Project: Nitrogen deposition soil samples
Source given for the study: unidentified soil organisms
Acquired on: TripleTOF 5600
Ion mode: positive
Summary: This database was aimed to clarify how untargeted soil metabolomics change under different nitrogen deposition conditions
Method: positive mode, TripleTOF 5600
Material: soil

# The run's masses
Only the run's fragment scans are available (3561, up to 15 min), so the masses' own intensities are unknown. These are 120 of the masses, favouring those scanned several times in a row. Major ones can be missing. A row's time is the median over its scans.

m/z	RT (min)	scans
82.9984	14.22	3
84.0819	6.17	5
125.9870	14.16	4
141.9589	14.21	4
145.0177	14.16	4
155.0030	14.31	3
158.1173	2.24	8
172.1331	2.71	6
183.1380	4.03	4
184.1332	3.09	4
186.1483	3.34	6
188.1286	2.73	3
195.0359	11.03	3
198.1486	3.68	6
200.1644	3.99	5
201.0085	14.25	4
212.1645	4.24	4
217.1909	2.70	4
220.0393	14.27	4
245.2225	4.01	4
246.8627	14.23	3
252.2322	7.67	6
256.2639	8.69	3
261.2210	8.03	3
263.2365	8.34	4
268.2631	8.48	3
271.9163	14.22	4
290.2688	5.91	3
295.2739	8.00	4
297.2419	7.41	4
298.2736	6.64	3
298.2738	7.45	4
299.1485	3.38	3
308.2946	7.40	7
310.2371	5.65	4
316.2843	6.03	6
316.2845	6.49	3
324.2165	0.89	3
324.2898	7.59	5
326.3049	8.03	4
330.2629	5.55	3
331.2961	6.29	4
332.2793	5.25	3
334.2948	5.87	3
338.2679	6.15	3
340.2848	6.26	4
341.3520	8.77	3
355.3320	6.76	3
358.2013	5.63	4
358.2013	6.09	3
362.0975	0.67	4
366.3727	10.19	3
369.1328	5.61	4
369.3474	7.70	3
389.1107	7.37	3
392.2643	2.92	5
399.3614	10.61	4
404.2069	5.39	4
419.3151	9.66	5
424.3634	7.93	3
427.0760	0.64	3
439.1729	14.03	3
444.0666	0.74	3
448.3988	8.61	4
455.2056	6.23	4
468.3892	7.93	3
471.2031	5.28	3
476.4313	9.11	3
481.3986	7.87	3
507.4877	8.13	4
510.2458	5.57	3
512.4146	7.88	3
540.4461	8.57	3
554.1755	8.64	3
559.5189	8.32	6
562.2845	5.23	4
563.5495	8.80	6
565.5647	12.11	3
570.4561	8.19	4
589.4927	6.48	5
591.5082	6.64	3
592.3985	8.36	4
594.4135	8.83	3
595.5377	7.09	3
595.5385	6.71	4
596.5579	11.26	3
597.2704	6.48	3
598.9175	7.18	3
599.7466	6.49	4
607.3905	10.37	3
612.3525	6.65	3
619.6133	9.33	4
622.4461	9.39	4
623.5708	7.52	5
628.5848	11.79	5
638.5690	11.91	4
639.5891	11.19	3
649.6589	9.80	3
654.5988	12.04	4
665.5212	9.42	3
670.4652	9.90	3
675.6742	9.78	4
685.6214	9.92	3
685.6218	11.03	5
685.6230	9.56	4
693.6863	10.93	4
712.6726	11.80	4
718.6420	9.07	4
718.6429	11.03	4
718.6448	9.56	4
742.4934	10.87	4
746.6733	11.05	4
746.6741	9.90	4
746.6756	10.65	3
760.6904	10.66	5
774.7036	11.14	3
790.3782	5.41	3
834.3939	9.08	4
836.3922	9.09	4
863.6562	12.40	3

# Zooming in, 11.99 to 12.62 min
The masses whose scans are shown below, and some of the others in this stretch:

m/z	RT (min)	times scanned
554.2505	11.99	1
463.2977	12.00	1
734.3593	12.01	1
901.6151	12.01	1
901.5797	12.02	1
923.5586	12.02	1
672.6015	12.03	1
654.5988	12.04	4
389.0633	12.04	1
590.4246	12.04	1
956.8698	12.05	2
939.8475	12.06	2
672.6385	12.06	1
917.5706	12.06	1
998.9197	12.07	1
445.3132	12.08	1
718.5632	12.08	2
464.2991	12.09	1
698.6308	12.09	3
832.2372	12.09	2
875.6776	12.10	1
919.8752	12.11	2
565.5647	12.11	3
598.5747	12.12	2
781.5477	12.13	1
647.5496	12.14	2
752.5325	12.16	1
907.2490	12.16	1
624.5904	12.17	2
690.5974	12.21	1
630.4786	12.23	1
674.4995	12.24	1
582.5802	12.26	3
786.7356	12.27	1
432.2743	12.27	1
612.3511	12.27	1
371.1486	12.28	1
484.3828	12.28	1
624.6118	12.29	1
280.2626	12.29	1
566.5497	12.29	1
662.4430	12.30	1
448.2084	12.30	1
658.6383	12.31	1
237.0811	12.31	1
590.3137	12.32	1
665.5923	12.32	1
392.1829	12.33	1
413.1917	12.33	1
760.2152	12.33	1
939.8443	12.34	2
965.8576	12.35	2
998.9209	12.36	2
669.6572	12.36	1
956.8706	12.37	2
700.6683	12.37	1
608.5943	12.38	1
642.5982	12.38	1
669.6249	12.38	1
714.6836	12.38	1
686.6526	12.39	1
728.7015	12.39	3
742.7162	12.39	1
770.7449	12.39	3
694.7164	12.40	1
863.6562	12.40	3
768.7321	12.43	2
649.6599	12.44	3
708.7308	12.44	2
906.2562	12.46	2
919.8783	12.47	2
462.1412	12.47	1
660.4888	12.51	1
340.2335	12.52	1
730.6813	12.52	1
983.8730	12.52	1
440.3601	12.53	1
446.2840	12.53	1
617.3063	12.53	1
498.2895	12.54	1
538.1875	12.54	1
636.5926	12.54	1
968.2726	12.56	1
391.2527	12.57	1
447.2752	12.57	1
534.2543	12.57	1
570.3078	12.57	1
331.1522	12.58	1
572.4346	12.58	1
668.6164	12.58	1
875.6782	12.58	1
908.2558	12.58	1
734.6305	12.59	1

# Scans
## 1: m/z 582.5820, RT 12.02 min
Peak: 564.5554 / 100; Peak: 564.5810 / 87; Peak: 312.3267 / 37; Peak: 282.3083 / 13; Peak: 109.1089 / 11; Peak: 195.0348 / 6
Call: The ion is C37H76NO3+. Much of the strong signal is not assigned to this ion.

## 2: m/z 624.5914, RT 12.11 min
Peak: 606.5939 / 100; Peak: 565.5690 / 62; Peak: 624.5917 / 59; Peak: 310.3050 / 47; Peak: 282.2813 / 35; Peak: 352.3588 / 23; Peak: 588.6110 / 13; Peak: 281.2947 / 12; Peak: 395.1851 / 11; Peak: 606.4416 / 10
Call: Ion formula probably C39H78NO4+. Much of the strong signal is not assigned to this ion.

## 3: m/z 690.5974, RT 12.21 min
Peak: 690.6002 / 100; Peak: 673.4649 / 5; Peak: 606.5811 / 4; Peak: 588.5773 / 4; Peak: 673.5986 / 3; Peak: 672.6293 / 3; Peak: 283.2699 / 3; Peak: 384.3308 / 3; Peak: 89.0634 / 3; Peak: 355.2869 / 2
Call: Ion formula probably C41H81NNaO5+. This ion alone may not settle the call.

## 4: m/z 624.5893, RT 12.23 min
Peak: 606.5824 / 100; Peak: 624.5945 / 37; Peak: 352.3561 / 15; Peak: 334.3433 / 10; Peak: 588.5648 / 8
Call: Tentatively the lipid Cer 39:1;O3 (C39H77NO4, [M+H]+). (p = 0.54).
Peak formulas, by exact mass: 334.3433: C23H44N+; 352.3561: C23H46NO+; 606.5824: C39H76NO3+ loss of H2O; 624.5945: C39H78NO4+ (precursor)

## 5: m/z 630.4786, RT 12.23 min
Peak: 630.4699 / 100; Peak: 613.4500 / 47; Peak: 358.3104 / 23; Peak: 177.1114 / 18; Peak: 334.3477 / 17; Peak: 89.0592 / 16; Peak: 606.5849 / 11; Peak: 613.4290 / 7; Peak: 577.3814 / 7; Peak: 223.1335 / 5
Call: Losses from the precursor: NH3 to 613.4500. Low-mass fragments fit 89.0592 C4H9O2+. Commonly read as 89.0592 (polyethylene glycol unit), though other structures fit. Formula candidates: C37H64N3O5+ 0.34; C38H64NO6+ 0.18. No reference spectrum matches.

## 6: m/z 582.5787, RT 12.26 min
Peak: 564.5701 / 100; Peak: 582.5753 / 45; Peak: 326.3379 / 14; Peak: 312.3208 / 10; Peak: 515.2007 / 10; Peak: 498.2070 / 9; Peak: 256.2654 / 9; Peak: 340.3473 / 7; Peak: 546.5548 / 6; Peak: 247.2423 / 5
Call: Likely the lipid Cer 37:0;O2 (C37H75NO3, [M+H]+). (p = 0.75).
Peak formulas, by exact mass: 247.2423: C18H31+; 256.2654: C16H34NO+; 546.5548: C37H72NO+ loss of 2 H2O; 564.5701: C37H74NO2+ loss of H2O; 582.5753: C37H76NO3+ (precursor)

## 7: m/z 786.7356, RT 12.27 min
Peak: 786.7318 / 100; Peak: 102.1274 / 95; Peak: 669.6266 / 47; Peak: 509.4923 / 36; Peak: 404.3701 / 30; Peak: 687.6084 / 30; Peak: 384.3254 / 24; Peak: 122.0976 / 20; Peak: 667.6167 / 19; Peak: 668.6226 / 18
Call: Low-mass fragments fit 122.0976 C8H12N+, 102.1274 C6H16N+. No confident formula. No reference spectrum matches.

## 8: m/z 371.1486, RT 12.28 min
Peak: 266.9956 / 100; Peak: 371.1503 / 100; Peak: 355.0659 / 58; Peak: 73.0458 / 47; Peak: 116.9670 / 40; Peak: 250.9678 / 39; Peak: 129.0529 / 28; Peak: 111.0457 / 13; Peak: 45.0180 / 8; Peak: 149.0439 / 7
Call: Likely siloxane background ion. (p = 0.95)

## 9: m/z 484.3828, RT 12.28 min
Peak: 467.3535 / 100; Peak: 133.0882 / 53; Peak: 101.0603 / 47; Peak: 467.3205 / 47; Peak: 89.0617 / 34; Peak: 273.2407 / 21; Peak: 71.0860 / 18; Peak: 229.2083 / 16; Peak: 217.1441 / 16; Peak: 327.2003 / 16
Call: Ion formula probably C24H54NO8+. (p = 0.53).
Peak formulas, by exact mass: 71.0860: C5H11+; 101.0603: C5H9O2+; 217.1441: C11H21O4+; 327.2003: C14H31O8+; 467.3535: C24H51O8+ loss of NH3

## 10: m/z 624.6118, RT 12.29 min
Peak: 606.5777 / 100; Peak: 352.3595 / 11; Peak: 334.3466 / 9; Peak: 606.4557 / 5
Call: Formula candidates: C43H78NO+ 0.28. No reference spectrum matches.

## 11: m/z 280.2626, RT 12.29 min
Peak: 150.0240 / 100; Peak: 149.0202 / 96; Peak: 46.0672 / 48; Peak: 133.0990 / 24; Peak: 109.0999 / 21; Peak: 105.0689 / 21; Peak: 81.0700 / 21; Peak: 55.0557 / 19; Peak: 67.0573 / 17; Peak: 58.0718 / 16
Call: Ion formula probably C18H34NO+. The call may need more than this one scan. Much of the strong signal is not assigned to this ion.

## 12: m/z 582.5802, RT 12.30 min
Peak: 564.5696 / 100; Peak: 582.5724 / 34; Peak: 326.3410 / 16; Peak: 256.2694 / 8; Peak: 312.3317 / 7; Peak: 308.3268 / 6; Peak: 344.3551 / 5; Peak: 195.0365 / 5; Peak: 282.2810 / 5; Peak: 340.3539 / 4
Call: Likely formula C37H75NO3 ([M+H]+, ion C37H76NO3+). (p = 0.88).
Peak formulas, by exact mass: 282.2810: C18H36NO+; 326.3410: C21H44NO+; 340.3539: C22H46NO+; 344.3551: C21H46NO2+; 564.5696: C37H74NO2+ loss of H2O

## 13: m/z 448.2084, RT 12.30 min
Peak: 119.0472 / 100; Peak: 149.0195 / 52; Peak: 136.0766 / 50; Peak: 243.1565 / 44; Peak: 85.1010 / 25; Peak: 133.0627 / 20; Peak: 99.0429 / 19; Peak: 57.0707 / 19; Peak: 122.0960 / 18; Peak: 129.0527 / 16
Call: Low-mass fragments fit 85.1010 C6H13+, 57.0707 C4H9+. Formula candidates: C22H30N3O7+ 0.08. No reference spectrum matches.

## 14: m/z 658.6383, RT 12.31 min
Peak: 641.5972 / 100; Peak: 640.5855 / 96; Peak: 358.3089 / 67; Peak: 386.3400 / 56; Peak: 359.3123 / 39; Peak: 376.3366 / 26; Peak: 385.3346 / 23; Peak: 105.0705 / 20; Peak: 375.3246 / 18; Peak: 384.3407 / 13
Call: Low-mass fragments fit 105.0705 C8H9+. No confident formula. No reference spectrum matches.

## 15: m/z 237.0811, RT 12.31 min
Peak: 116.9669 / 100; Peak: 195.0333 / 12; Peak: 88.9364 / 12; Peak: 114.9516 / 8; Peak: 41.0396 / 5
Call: Likely inorganic or metal-containing ion. (p = 0.93)

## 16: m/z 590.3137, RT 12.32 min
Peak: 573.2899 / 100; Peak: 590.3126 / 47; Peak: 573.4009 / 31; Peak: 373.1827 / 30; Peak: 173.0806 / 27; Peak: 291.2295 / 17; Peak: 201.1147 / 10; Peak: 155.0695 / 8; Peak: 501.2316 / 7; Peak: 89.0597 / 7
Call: Likely formula C28H44O12 ([M+NH4]+, ion C28H48NO12+). (p = 0.89).
Peak formulas, by exact mass: 89.0597: C4H9O2+; 155.0695: C8H11O3+; 173.0806: C8H13O4+; 291.2295: C19H31O2+; 373.1827: C18H29O8+; 501.2316: C24H37O11+ loss of C4H11NO; 573.2899: C28H45O12+ loss of NH3; 590.3126: C28H48NO12+ (precursor)
Chance of each structure for C28H44O12 [M+NH4]+: O=C1CCCCC(=O)OCCCCOC(=O)CCC(=O)OCCCCOC(=O)CCCCC(=O)OCCCCO1 (in silico) 11%; none of these 89%

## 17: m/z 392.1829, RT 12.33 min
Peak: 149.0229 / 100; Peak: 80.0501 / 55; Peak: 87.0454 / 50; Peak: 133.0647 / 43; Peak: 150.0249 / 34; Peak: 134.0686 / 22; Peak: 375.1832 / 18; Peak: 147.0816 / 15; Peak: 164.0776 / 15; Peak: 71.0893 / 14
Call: Ion formula probably C19H26N3O6+. The call may need more than this one scan. (p = 0.63).
Peak formulas, by exact mass: 80.0501: C5H6N+; 87.0454: C4H7O2+; 133.0647: C9H9O+; 147.0816: C10H11O+; 149.0229: C8H5O3+
Chance of each structure for C19H25N3O6 [M+H]+: Phe-Glu-Pro, NC(Cc1ccccc1)C(=O)NC(CCC(=O)O)C(=O)N1CCCC1C(=O)O 13%; none of these 87%

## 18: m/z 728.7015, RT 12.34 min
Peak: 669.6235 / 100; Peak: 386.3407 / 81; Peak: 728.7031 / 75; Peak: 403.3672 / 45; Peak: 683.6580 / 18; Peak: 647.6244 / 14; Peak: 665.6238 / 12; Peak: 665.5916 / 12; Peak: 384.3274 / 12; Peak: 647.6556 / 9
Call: Losses from the precursor: C3H9N to 669.6235. Formula candidates: C47H90N3O2+ 0.33. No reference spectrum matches.

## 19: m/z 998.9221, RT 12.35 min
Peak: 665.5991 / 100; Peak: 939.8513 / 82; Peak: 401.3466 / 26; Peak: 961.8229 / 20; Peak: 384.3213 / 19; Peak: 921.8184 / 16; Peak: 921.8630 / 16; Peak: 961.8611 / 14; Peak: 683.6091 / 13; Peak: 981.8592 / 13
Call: Ion formula probably C64H120NO6+. This scan alone may not settle the call. (p = 0.71).
Peak formulas, by exact mass: 921.8184: C61H109O5+; 921.8630: C62H113O4+ loss of C2H7NO2

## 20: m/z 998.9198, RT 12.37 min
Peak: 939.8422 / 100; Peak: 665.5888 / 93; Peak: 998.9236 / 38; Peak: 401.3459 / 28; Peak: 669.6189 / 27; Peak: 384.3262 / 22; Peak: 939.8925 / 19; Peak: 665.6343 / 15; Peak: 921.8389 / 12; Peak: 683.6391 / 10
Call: Ion formula probably C64H120NO6+. This scan alone may not settle the call. (p = 0.76).
Peak formulas, by exact mass: 384.3262: C26H42NO+; 669.6189: C45H81O3+; 683.6391: C46H83O3+; 939.8422: C61H111O6+ loss of C3H9N

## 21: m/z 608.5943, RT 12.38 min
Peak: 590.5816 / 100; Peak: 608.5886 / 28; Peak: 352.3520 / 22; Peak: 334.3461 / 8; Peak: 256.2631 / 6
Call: Tentatively the lipid Cer 39:1;O2 (C39H77NO3, [M+H]+). (p = 0.60).
Peak formulas, by exact mass: 256.2631: C16H34NO+; 334.3461: C23H44N+; 590.5816: C39H76NO2+ loss of H2O

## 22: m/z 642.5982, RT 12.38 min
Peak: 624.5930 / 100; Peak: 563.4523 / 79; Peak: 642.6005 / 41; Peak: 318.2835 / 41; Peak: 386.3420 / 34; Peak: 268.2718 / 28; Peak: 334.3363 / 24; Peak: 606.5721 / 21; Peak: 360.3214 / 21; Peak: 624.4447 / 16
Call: Ion formula probably C39H80NO5+. This scan alone may not settle the call.

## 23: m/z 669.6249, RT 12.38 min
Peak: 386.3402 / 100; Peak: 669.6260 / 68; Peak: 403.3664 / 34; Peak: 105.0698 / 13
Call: [M+H]+ of C44H80N2O2; a weak lead is CCCCCCCCCCCCCCCCCC(=O)NCc1cccc(CNC(=O)CCCCCCCCCCCCCCCCC)c1 or something close to it. (p = 0.60).
Peak formulas, by exact mass: 105.0698: C8H9+; 386.3402: C26H44NO+; 403.3664: C26H47N2O+; 669.6260: C44H81N2O2+ (precursor)

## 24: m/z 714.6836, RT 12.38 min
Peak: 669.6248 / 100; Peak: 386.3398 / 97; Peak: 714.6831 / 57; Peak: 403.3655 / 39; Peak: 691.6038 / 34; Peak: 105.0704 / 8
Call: Losses from the precursor: C2H7N to 669.6248. Low-mass fragments fit 105.0704 C8H9+. Formula candidates: C46H88N3O2+ 0.08. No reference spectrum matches.

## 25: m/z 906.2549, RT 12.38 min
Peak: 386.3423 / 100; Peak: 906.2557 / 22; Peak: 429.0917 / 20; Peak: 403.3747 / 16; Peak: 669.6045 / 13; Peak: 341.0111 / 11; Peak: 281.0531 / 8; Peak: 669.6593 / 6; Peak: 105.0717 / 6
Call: Likely siloxane background ion. This scan alone may not settle the call. (p = 0.93)

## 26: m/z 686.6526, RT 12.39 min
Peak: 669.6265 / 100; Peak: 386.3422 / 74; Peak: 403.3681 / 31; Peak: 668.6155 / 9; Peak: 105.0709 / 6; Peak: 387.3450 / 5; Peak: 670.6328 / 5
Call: Comes out with scan 23, and together they fit one molecule, C44H80N2O2, as [M+H]+ there and [M+NH4]+ here. So this ion is probably C44H84N3O2+.
Peak formulas, by exact mass: 105.0709: C8H9+; 386.3422: C26H44NO+; 403.3681: C26H47N2O+; 669.6265: C44H81N2O2+ loss of NH3
Chance of each structure for C44H80N2O2 [M+NH4]+: CCCCCCCCCCCCCCCCCC(=O)NCc1cccc(CNC(=O)CCCCCCCCCCCCCCCCC)c1 48%; CCCCCCCCCCCCCCCCCC(=O)NCc1ccc(CNC(=O)CCCCCCCCCCCCCCCCC)cc1 3%; none of these 49%

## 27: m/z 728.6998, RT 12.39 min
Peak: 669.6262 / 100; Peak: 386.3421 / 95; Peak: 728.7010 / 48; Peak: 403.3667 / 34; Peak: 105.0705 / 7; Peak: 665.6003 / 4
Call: Losses from the precursor: C3H9N to 669.6262. Low-mass fragments fit 105.0705 C8H9+. No confident formula. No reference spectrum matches.

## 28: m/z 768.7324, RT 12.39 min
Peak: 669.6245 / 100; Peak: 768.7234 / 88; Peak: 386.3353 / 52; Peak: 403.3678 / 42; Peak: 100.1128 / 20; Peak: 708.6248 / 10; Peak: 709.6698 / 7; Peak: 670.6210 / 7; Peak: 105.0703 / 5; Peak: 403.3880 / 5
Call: Low-mass fragments fit 105.0703 C8H9+, 100.1128 C6H14N+. No confident formula. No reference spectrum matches.

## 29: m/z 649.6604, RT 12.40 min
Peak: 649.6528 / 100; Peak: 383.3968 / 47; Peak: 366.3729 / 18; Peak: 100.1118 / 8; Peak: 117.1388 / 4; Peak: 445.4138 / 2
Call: [M+H]+ of C42H84N2O2; a weak lead is N-[6-(octadecanoylamino)hexyl]octadecanamide, CCCCCCCCCCCCCCCCCC(=O)NCCCCCCNC(=O)CCCCCCCCCCCCCCCCC or something close to it. (p = 0.63). Class: Fatty Acyls.
Peak formulas, by exact mass: 100.1118: C6H14N+; 117.1388: C6H17N2+; 366.3729: C24H48NO+; 383.3968: C24H51N2O+; 649.6528: C42H85N2O2+ (precursor)

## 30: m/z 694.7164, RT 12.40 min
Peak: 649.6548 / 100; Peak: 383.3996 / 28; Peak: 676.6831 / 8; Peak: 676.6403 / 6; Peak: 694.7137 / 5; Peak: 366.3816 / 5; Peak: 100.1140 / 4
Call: Losses from the precursor: C2H7N to 649.6548. Formula candidates: C49H92N+ 0.11. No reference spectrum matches.

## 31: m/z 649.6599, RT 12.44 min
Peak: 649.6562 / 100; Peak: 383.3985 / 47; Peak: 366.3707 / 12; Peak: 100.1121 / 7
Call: [M+H]+ of C42H84N2O2; a weak lead is N-[6-(octadecanoylamino)hexyl]octadecanamide, CCCCCCCCCCCCCCCCCC(=O)NCCCCCCNC(=O)CCCCCCCCCCCCCCCCC or something close to it. (p = 0.63).
Peak formulas, by exact mass: 100.1121: C6H14N+; 366.3707: C24H48NO+; 383.3985: C24H51N2O+; 649.6562: C42H85N2O2+ (precursor)

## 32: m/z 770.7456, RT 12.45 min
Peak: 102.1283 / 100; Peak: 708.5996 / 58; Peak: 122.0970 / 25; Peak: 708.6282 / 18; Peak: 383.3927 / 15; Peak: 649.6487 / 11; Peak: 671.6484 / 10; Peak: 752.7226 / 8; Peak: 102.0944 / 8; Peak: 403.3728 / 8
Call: Low-mass fragments fit 122.0970 C8H12N+, 102.1283 C6H16N+. No confident formula. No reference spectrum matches.

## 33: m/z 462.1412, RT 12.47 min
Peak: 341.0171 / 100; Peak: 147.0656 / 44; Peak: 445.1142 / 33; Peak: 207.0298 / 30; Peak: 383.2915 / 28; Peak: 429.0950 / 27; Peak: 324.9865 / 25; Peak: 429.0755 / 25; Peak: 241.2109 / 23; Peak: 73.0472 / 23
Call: Likely siloxane background ion. (p = 0.95)

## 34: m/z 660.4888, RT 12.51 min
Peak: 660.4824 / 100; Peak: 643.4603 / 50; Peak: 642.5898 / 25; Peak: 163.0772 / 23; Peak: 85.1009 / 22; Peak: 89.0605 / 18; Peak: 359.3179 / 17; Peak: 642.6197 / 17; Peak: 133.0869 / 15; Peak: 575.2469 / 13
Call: Losses from the precursor: NH3 to 643.4603. Low-mass fragments fit 89.0605 C4H9O2+, 85.1009 C6H13+. Commonly read as 89.0605 (polyethylene glycol unit), though other structures fit. No confident formula. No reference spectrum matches.

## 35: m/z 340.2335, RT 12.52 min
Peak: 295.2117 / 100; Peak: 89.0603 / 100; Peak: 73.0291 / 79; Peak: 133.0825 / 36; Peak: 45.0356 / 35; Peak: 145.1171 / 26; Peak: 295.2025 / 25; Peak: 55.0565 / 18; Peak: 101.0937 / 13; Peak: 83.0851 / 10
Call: Losses from the precursor: CH3NO to 295.2117. Low-mass fragments fit 89.0603 C4H9O2+, 83.0851 C6H11+, 73.0291 C3H5O2+. Commonly read as 89.0603 (polyethylene glycol unit), though other structures fit. Formula candidates: C15H34NO7+ 0.27. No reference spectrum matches.

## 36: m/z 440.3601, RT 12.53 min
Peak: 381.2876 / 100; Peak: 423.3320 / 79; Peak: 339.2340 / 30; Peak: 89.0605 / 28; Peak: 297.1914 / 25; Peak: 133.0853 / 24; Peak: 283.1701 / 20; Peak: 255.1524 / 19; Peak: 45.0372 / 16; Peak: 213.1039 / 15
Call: Ion formula probably C22H50NO7+. The call may need more than this one scan. (p = 0.71).
Peak formulas, by exact mass: 89.0605: C4H9O2+; 133.0853: C6H13O3+; 297.1914: C13H29O7+; 339.2340: C16H35O7+; 381.2876: C19H41O7+ loss of C3H9N; 423.3320: C22H47O7+ loss of NH3
Chance of each structure for C22H46O7 [M+NH4]+: CCCCCCCCCCOCCOCCOCCOCCOCCOCCO 30%; CC(C)CCCCCCCOCCOCCOCCOCCOCCOCCO 3%; none of these 67%

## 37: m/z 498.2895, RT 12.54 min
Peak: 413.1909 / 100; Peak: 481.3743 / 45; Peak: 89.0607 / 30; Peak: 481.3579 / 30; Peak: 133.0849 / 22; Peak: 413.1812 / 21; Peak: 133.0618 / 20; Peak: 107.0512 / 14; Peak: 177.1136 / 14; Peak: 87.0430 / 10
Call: Low-mass fragments fit 89.0607 C4H9O2+, 87.0430 C4H7O2+. Commonly read as 89.0607 (polyethylene glycol unit), though other structures fit. No confident formula. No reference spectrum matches.

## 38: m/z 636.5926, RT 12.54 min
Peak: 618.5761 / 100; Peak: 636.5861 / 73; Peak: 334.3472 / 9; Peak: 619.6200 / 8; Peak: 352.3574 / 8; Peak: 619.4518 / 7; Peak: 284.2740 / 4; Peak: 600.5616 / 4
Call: Ion formula probably C40H78NO4+. (p = 0.83). Class: Sphingolipids.
Peak formulas, by exact mass: 334.3472: C23H44N+; 352.3574: C23H46NO+; 618.5761: C40H76NO3+ loss of H2O; 636.5861: C40H78NO4+ (precursor)

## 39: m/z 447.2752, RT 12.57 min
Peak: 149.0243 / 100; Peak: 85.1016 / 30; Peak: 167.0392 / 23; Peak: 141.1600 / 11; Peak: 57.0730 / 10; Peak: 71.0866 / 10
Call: Low-mass fragments fit 85.1016 C6H13+, 71.0866 C5H11+. No confident formula. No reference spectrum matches.

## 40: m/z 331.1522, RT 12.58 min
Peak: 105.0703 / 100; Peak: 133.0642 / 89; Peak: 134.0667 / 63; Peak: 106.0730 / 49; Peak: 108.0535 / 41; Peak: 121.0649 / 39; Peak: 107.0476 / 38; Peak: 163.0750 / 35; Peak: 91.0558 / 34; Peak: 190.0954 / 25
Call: Likely formula C19H22O5 ([M+H]+, ion C19H23O5+).

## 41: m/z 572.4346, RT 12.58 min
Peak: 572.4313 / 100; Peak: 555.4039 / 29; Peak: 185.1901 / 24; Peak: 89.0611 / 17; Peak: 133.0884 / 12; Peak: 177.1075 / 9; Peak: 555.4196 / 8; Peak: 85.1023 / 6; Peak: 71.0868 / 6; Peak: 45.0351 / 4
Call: Ion formula probably C28H62NO10+. (p = 0.83).
Peak formulas, by exact mass: 45.0351: C2H5O+; 71.0868: C5H11+; 85.1023: C6H13+; 89.0611: C4H9O2+; 185.1901: C12H25O+; 572.4313: C28H62NO10+ (precursor)

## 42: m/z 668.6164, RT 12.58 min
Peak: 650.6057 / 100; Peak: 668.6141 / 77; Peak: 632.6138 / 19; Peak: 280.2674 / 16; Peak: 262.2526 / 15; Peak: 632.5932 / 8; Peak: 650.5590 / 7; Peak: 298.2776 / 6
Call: Likely formula C41H81NO5 ([M+H]+, ion C41H82NO5+). (p = 0.97).
Peak formulas, by exact mass: 262.2526: C18H32N+; 632.5932: C41H78NO3+ loss of 2 H2O; 650.6057: C41H80NO4+ loss of H2O; 668.6141: C41H82NO5+ (precursor)

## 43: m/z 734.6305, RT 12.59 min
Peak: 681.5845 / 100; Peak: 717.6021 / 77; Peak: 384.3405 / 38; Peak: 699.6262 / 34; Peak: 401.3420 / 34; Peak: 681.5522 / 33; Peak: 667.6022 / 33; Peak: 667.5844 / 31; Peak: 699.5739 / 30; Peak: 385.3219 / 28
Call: Losses from the precursor: NH3 to 717.6021. Formula candidates: C45H84NO6+ 0.76. Top candidate: [M+NH4]+ of C45H80O6. Under C45H84NO6+: fragment formulas: 717.6021 C45H81O6+, 681.5845 C45H77O4+, 667.5844 C41H79O6+, 401.3420 C27H45O2+. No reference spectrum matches.

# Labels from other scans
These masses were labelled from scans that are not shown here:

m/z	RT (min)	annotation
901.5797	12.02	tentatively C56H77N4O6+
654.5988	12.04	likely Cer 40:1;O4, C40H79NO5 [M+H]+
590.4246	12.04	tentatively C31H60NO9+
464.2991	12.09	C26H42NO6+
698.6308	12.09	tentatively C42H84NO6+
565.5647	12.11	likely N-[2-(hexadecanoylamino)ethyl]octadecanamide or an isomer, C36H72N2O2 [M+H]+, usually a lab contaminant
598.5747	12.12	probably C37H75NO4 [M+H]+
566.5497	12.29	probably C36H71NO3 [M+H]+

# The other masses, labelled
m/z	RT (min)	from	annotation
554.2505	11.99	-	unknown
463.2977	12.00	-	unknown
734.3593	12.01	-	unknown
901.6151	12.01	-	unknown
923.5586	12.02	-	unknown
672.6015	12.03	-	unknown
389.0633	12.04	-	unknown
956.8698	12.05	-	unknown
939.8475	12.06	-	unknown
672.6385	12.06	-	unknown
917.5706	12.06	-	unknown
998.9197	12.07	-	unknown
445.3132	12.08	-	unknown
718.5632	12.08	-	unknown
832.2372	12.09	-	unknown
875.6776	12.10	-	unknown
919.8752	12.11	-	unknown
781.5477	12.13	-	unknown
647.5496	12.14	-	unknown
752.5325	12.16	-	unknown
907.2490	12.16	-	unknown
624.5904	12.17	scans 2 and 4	tentatively Cer 39:1;O3, C39H77NO4 [M+H]+
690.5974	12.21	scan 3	tentatively C41H81NNaO5+
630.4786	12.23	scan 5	unknown
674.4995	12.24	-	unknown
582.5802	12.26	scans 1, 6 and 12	likely Cer 37:0;O2, C37H75NO3 [M+H]+
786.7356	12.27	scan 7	unknown
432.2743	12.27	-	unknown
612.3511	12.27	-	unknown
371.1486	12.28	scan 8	probably a siloxane background ion
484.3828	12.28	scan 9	tentatively C24H54NO8+
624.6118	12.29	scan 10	unknown
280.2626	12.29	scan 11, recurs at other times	tentatively C18H34NO+ (the spectrum may be mixed) (perhaps background, or a peak's tail)
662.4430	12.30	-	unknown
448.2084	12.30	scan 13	unknown
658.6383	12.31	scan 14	unknown
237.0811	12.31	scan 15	probably an inorganic or metal-containing ion
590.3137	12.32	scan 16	probably C28H44O12 [M+NH4]+
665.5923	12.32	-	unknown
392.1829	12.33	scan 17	tentatively C19H26N3O6+
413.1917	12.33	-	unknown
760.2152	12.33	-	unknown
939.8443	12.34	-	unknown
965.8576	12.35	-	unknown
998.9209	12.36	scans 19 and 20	tentatively C64H120NO6+
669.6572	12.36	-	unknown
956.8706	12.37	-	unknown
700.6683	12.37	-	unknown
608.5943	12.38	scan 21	tentatively Cer 39:1;O2, C39H77NO3 [M+H]+
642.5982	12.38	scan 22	tentatively C39H80NO5+
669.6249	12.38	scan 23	tentatively CCCCCCCCCCCCCCCCCC(=O)NCc1cccc(CNC(=O)CCCCCCCCCCCCCCCCC)c1 or an isomer, C44H80N2O2 [M+H]+, usually a lab contaminant
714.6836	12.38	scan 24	unknown
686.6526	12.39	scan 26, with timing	probably [M+NH4]+ of the molecule that gives 669.6249 (C44H80N2O2), usually a lab contaminant
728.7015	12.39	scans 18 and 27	unknown
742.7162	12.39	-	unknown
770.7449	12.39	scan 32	unknown
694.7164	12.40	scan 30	unknown
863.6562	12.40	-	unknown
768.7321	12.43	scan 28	unknown
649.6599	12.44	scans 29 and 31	tentatively N-[6-(octadecanoylamino)hexyl]octadecanamide or an isomer, C42H84N2O2 [M+H]+, usually a lab contaminant
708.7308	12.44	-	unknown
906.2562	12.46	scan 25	probably a siloxane background ion
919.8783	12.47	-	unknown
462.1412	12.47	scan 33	probably a siloxane background ion
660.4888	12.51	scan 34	unknown
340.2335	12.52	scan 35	unknown
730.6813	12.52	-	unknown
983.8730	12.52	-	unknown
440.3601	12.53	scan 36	tentatively C22H50NO7+
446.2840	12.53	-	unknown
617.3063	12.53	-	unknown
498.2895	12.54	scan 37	unknown
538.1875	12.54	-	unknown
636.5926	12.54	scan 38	tentatively C40H78NO4+
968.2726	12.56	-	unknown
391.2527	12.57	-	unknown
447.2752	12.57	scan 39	unknown
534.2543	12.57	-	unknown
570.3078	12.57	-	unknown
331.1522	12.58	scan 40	probably C19H22O5 [M+H]+
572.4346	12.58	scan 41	tentatively C28H62NO10+
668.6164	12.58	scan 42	probably C41H81NO5 [M+H]+
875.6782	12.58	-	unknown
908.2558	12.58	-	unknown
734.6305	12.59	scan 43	unknown

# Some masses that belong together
- At 12.38 min, 2 masses probably come from one molecule, tentatively CCCCCCCCCCCCCCCCCC(=O)NCc1cccc(CNC(=O)CCCCCCCCCCCCCCCCC)c1 or an isomer (C44H80N2O2), usually a lab contaminant: 669.6249 [M+H]+ and 686.6526 [M+NH4]+.